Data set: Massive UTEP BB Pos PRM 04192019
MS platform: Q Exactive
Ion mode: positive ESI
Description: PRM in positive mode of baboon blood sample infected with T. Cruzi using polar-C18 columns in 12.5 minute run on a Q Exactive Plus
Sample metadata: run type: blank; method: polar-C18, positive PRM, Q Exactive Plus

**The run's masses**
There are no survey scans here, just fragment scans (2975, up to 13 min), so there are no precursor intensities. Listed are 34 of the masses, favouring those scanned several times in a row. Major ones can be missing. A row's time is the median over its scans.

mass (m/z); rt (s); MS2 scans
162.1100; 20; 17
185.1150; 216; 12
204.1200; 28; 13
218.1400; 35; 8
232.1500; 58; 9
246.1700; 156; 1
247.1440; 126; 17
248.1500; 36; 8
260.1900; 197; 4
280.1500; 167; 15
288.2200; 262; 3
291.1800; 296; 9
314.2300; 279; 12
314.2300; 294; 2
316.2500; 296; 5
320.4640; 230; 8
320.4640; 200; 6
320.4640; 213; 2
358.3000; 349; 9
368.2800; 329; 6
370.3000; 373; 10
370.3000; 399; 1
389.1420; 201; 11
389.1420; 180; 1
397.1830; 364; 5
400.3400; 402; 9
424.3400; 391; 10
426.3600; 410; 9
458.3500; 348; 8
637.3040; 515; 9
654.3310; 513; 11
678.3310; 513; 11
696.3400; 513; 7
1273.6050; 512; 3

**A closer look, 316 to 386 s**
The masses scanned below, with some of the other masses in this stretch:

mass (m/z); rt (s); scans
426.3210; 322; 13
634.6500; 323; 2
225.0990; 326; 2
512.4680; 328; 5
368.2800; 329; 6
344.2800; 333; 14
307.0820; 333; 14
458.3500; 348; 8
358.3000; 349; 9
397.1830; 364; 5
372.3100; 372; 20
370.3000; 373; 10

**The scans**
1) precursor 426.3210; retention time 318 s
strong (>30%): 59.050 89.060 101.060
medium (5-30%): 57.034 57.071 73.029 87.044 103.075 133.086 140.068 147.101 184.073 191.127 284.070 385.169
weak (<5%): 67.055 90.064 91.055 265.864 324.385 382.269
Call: Tentative composition C24H44NO5+.
Assigned peaks: 191.127 = C9H19O4+; 147.101 = C7H15O3+; 103.075 = C5H11O2+; 101.060 = C5H9O2+; 91.055 = C7H7+; 87.044 = C4H7O2+; 73.029 = C3H5O2+; 67.055 = C5H7+; 59.050 = C3H7O+; 57.071 = C4H9+; 57.034 = C3H5O+

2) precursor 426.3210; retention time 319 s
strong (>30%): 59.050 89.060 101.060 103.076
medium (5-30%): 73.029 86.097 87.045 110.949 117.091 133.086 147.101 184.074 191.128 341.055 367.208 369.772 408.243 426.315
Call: Tentative composition C24H44NO5+.
Assigned peaks: 191.128 = C9H19O4+; 147.101 = C7H15O3+; 117.091 = C6H13O2+; 103.076 = C5H11O2+; 101.060 = C5H9O2+; 87.045 = C4H7O2+; 86.097 = C5H12N+; 73.029 = C3H5O2+; 59.050 = C3H7O+

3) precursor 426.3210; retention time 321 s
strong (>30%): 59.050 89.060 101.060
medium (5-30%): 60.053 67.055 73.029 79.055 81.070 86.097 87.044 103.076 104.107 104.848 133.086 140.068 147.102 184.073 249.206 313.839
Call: Tentative composition C24H44NO5+.
Assigned peaks: 249.206 = C13H29O4+ (loss of C11H15NO); 147.102 = C7H15O3+; 104.107 = C5H14NO+; 103.076 = C5H11O2+; 101.060 = C5H9O2+; 87.044 = C4H7O2+; 86.097 = C5H12N+; 81.070 = C6H9+; 79.055 = C6H7+; 73.029 = C3H5O2+; 67.055 = C5H7+; 59.050 = C3H7O+

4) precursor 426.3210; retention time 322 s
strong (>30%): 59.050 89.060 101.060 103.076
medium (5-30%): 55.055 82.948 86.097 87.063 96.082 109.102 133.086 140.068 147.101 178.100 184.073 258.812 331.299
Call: Tentative composition C24H44NO5+.
Assigned peaks: 331.299 = C23H39O+ (loss of CH5NO4); 147.101 = C7H15O3+; 109.102 = C8H13+; 103.076 = C5H11O2+; 101.060 = C5H9O2+; 96.082 = C6H10N+; 86.097 = C5H12N+; 59.050 = C3H7O+; 55.055 = C4H7+

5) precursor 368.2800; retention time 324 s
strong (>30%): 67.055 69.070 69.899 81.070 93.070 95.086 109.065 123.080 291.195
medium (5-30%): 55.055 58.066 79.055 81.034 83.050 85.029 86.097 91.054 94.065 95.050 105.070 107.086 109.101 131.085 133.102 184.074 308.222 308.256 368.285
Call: Tentative composition C21H38NO4+.
Assigned peaks: 368.285 = C21H38NO4+ precursor; 308.222 = C18H30NO3+ (loss of C3H8O); 291.195 = C18H27O3+; 133.102 = C10H13+; 131.085 = C10H11+; 123.080 = C8H11O+; 109.101 = C8H13+; 109.065 = C7H9O+; 107.086 = C8H11+; 105.070 = C8H9+; 95.086 = C7H11+; 95.050 = C6H7O+; 94.065 = C6H8N+; 93.070 = C7H9+; 91.054 = C7H7+; 86.097 = C5H12N+; 85.029 = C4H5O2+; 83.050 = C5H7O+; 81.070 = C6H9+; 81.034 = C5H5O+; 79.055 = C6H7+; 69.070 = C5H9+; 67.055 = C5H7+; 58.066 = C3H8N+; 55.055 = C4H7+

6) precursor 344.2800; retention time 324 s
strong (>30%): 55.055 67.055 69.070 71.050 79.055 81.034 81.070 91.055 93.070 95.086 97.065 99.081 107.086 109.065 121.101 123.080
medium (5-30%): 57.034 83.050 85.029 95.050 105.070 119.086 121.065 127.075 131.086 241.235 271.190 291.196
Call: Tentative composition C19H38NO4+.
Assigned peaks: 271.190 = C15H27O4+ (loss of C4H11N); 131.086 = C10H11+; 127.075 = C7H11O2+; 123.080 = C8H11O+; 121.101 = C9H13+; 121.065 = C8H9O+; 119.086 = C9H11+; 109.065 = C7H9O+; 107.086 = C8H11+; 105.070 = C8H9+; 99.081 = C6H11O+; 97.065 = C6H9O+; 95.086 = C7H11+; 95.050 = C6H7O+; 93.070 = C7H9+; 91.055 = C7H7+; 85.029 = C4H5O2+; 83.050 = C5H7O+; 81.070 = C6H9+; 81.034 = C5H5O+; 79.055 = C6H7+; 71.050 = C4H7O+; 69.070 = C5H9+; 67.055 = C5H7+; 57.034 = C3H5O+; 55.055 = C4H7+

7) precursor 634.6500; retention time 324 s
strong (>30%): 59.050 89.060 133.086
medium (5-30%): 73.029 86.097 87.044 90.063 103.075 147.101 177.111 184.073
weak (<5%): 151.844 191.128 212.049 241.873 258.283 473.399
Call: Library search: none. No formula scored well. Low-mass fragments fit 89.060 C4H9O2+, 87.044 C4H7O2+, 86.097 C5H12N+, 73.029 C3H5O2+, 59.050 C3H7O+. Possible markers: 89.060 (polyethylene glycol unit).

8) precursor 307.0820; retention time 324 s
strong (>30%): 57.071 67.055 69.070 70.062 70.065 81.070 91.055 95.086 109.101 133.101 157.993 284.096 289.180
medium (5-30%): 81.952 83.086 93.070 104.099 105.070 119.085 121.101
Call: Tentative composition C16H11N4O3+. This spectrum alone may not be enough to confirm it.

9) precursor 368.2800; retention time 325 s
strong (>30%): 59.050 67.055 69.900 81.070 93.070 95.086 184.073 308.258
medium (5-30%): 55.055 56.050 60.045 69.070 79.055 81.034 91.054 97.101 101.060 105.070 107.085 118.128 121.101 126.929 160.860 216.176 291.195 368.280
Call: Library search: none. No formula scored well. Precursor loses C2H4O2 to 308.258. Low-mass fragments fit 105.070 C8H9+, 97.101 C7H13+, 95.086 C7H11+, 93.070 C7H9+, 91.054 C7H7+, 81.070 C6H9+, 79.055 C6H7+, 69.070 C5H9+, 67.055 C5H7+, 60.045 C2H6NO+, 59.050 C3H7O+, 56.050 C3H6N+, 55.055 C4H7+. Possible markers: 91.054 (benzyl or tropylium).

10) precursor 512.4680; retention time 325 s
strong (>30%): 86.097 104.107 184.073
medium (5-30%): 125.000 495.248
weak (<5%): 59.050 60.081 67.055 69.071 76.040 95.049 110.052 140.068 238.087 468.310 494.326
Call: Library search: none. No formula scored well. Low-mass fragments fit 104.107 C5H14NO+, 86.097 C5H12N+. Possible markers: 104.107 (choline).

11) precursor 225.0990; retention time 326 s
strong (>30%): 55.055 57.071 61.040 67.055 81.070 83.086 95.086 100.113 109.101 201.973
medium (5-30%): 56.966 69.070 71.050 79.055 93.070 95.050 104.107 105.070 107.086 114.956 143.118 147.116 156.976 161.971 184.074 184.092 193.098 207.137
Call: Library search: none. No formula scored well. Low-mass fragments fit 109.101 C8H13+, 107.086 C8H11+, 105.070 C8H9+, 104.107 C5H14NO+, 100.113 C6H14N+, 95.086 C7H11+, 93.070 C7H9+, 83.086 C6H11+, 81.070 C6H9+, 79.055 C6H7+, 69.070 C5H9+, 67.055 C5H7+, 57.071 C4H9+, 55.055 C4H7+.

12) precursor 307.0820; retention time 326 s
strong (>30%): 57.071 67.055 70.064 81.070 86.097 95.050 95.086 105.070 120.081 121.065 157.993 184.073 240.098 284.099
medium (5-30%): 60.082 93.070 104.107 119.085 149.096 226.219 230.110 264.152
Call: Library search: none. No formula scored well. Low-mass fragments fit 120.081 C8H10N+, 105.070 C8H9+, 104.107 C5H14NO+, 95.086 C7H11+, 93.070 C7H9+, 86.097 C5H12N+, 81.070 C6H9+, 67.055 C5H7+, 60.082 C3H10N+, 57.071 C4H9+. Possible markers: 120.081 (phenylalanine immonium), 104.107 (choline).

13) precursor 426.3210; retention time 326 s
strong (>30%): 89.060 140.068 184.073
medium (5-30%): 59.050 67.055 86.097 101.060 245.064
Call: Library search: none. No formula scored well. Low-mass fragments fit 89.060 C4H9O2+, 86.097 C5H12N+, 67.055 C5H7+, 59.050 C3H7O+. Possible markers: 89.060 (polyethylene glycol unit).

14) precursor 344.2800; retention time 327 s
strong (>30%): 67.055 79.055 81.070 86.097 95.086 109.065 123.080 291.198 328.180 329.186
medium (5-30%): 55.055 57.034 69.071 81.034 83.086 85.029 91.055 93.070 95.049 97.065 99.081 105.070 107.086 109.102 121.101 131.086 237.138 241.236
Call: Tentative composition C19H38NO4+.
Assigned peaks: 131.086 = C10H11+; 123.080 = C8H11O+; 121.101 = C9H13+; 109.102 = C8H13+; 109.065 = C7H9O+; 107.086 = C8H11+; 105.070 = C8H9+; 99.081 = C6H11O+; 97.065 = C6H9O+; 95.086 = C7H11+; 95.049 = C6H7O+; 93.070 = C7H9+; 91.055 = C7H7+; 86.097 = C5H12N+; 85.029 = C4H5O2+; 83.086 = C6H11+; 81.070 = C6H9+; 81.034 = C5H5O+; 79.055 = C6H7+; 69.071 = C5H9+; 67.055 = C5H7+; 57.034 = C3H5O+; 55.055 = C4H7+

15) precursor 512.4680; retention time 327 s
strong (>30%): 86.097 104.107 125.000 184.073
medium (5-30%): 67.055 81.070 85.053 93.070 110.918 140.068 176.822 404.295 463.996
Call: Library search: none. No formula scored well. Low-mass fragments fit 104.107 C5H14NO+, 93.070 C7H9+, 86.097 C5H12N+, 81.070 C6H9+, 67.055 C5H7+. Possible markers: 104.107 (choline).

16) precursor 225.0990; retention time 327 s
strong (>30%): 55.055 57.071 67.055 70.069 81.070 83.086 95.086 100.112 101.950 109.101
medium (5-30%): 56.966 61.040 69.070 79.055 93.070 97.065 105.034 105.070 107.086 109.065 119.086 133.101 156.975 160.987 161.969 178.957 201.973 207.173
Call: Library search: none. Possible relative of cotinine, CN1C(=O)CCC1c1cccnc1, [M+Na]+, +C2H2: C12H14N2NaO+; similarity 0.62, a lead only. No formula scored well. Low-mass fragments fit 119.086 C9H11+, 109.101 C8H13+, 107.086 C8H11+, 105.070 C8H9+, 100.112 C6H14N+, 95.086 C7H11+, 93.070 C7H9+, 83.086 C6H11+, 81.070 C6H9+, 79.055 C6H7+, 69.070 C5H9+, 67.055 C5H7+, 57.071 C4H9+, 55.055 C4H7+.

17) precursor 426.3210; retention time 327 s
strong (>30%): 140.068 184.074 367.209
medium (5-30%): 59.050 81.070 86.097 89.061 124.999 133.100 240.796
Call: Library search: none. No formula scored well. Low-mass fragments fit 89.061 C4H9O2+, 86.097 C5H12N+, 81.070 C6H9+, 59.050 C3H7O+. Possible markers: 89.061 (polyethylene glycol unit).

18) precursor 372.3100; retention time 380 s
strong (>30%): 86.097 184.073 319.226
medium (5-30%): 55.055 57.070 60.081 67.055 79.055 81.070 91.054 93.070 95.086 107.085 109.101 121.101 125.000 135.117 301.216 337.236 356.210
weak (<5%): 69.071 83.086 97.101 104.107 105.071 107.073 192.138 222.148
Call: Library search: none. No formula scored well. Low-mass fragments fit 95.086 C7H11+, 93.070 C7H9+, 91.054 C7H7+, 86.097 C5H12N+, 81.070 C6H9+, 79.055 C6H7+, 67.055 C5H7+, 60.081 C3H10N+, 57.070 C4H9+, 55.055 C4H7+.

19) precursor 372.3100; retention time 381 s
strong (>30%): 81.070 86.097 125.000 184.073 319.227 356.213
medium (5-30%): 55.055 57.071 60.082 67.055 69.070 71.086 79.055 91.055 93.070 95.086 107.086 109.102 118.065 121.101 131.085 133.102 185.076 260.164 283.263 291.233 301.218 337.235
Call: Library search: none. No formula scored well. Low-mass fragments fit 133.102 C10H13+, 121.101 C9H13+, 118.065 C8H8N+, 109.102 C8H13+, 107.086 C8H11+, 95.086 C7H11+, 93.070 C7H9+, 91.055 C7H7+, 86.097 C5H12N+, 81.070 C6H9+, 79.055 C6H7+, 71.086 C5H11+, 69.070 C5H9+, 67.055 C5H7+, 60.082 C3H10N+, 57.071 C4H9+, 55.055 C4H7+.

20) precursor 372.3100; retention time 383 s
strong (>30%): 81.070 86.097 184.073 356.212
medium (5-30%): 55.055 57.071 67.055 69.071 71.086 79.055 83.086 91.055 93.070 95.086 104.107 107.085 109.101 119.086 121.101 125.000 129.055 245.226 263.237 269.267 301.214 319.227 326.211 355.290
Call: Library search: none. No formula scored well. Low-mass fragments fit 121.101 C9H13+, 119.086 C9H11+, 109.101 C8H13+, 104.107 C5H14NO+, 95.086 C7H11+, 93.070 C7H9+, 91.055 C7H7+, 86.097 C5H12N+, 83.086 C6H11+, 81.070 C6H9+, 79.055 C6H7+, 71.086 C5H11+, 69.071 C5H9+, 67.055 C5H7+, 57.071 C4H9+, 55.055 C4H7+. Possible markers: 104.107 (choline).

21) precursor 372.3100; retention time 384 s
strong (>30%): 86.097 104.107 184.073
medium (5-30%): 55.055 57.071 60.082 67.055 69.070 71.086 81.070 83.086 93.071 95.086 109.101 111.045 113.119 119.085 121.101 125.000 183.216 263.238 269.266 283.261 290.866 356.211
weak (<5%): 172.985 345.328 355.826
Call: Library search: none. No formula scored well. Low-mass fragments fit 121.101 C9H13+, 109.101 C8H13+, 104.107 C5H14NO+, 95.086 C7H11+, 93.071 C7H9+, 86.097 C5H12N+, 83.086 C6H11+, 81.070 C6H9+, 71.086 C5H11+, 69.070 C5H9+, 67.055 C5H7+, 60.082 C3H10N+, 57.071 C4H9+, 55.055 C4H7+. Possible markers: 104.107 (choline).

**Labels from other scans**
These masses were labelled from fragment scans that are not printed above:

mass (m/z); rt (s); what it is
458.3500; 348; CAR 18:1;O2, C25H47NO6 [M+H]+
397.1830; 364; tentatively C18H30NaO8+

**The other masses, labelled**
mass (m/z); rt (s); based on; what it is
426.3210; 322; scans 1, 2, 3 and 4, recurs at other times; tentatively C24H44NO5+ (perhaps background, or a peak's tail)
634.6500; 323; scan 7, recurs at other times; unknown (perhaps background, or a peak's tail)
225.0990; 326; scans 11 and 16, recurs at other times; unknown (perhaps background, or a peak's tail)
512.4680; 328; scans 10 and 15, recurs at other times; unknown (perhaps background, or a peak's tail)
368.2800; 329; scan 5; tentatively C21H38NO4+
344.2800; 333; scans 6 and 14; tentatively C19H38NO4+
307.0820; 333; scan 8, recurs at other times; tentatively C16H11N4O3+ (perhaps background, or a peak's tail)
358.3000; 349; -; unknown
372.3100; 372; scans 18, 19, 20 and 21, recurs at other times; unknown (perhaps background, or a peak's tail)
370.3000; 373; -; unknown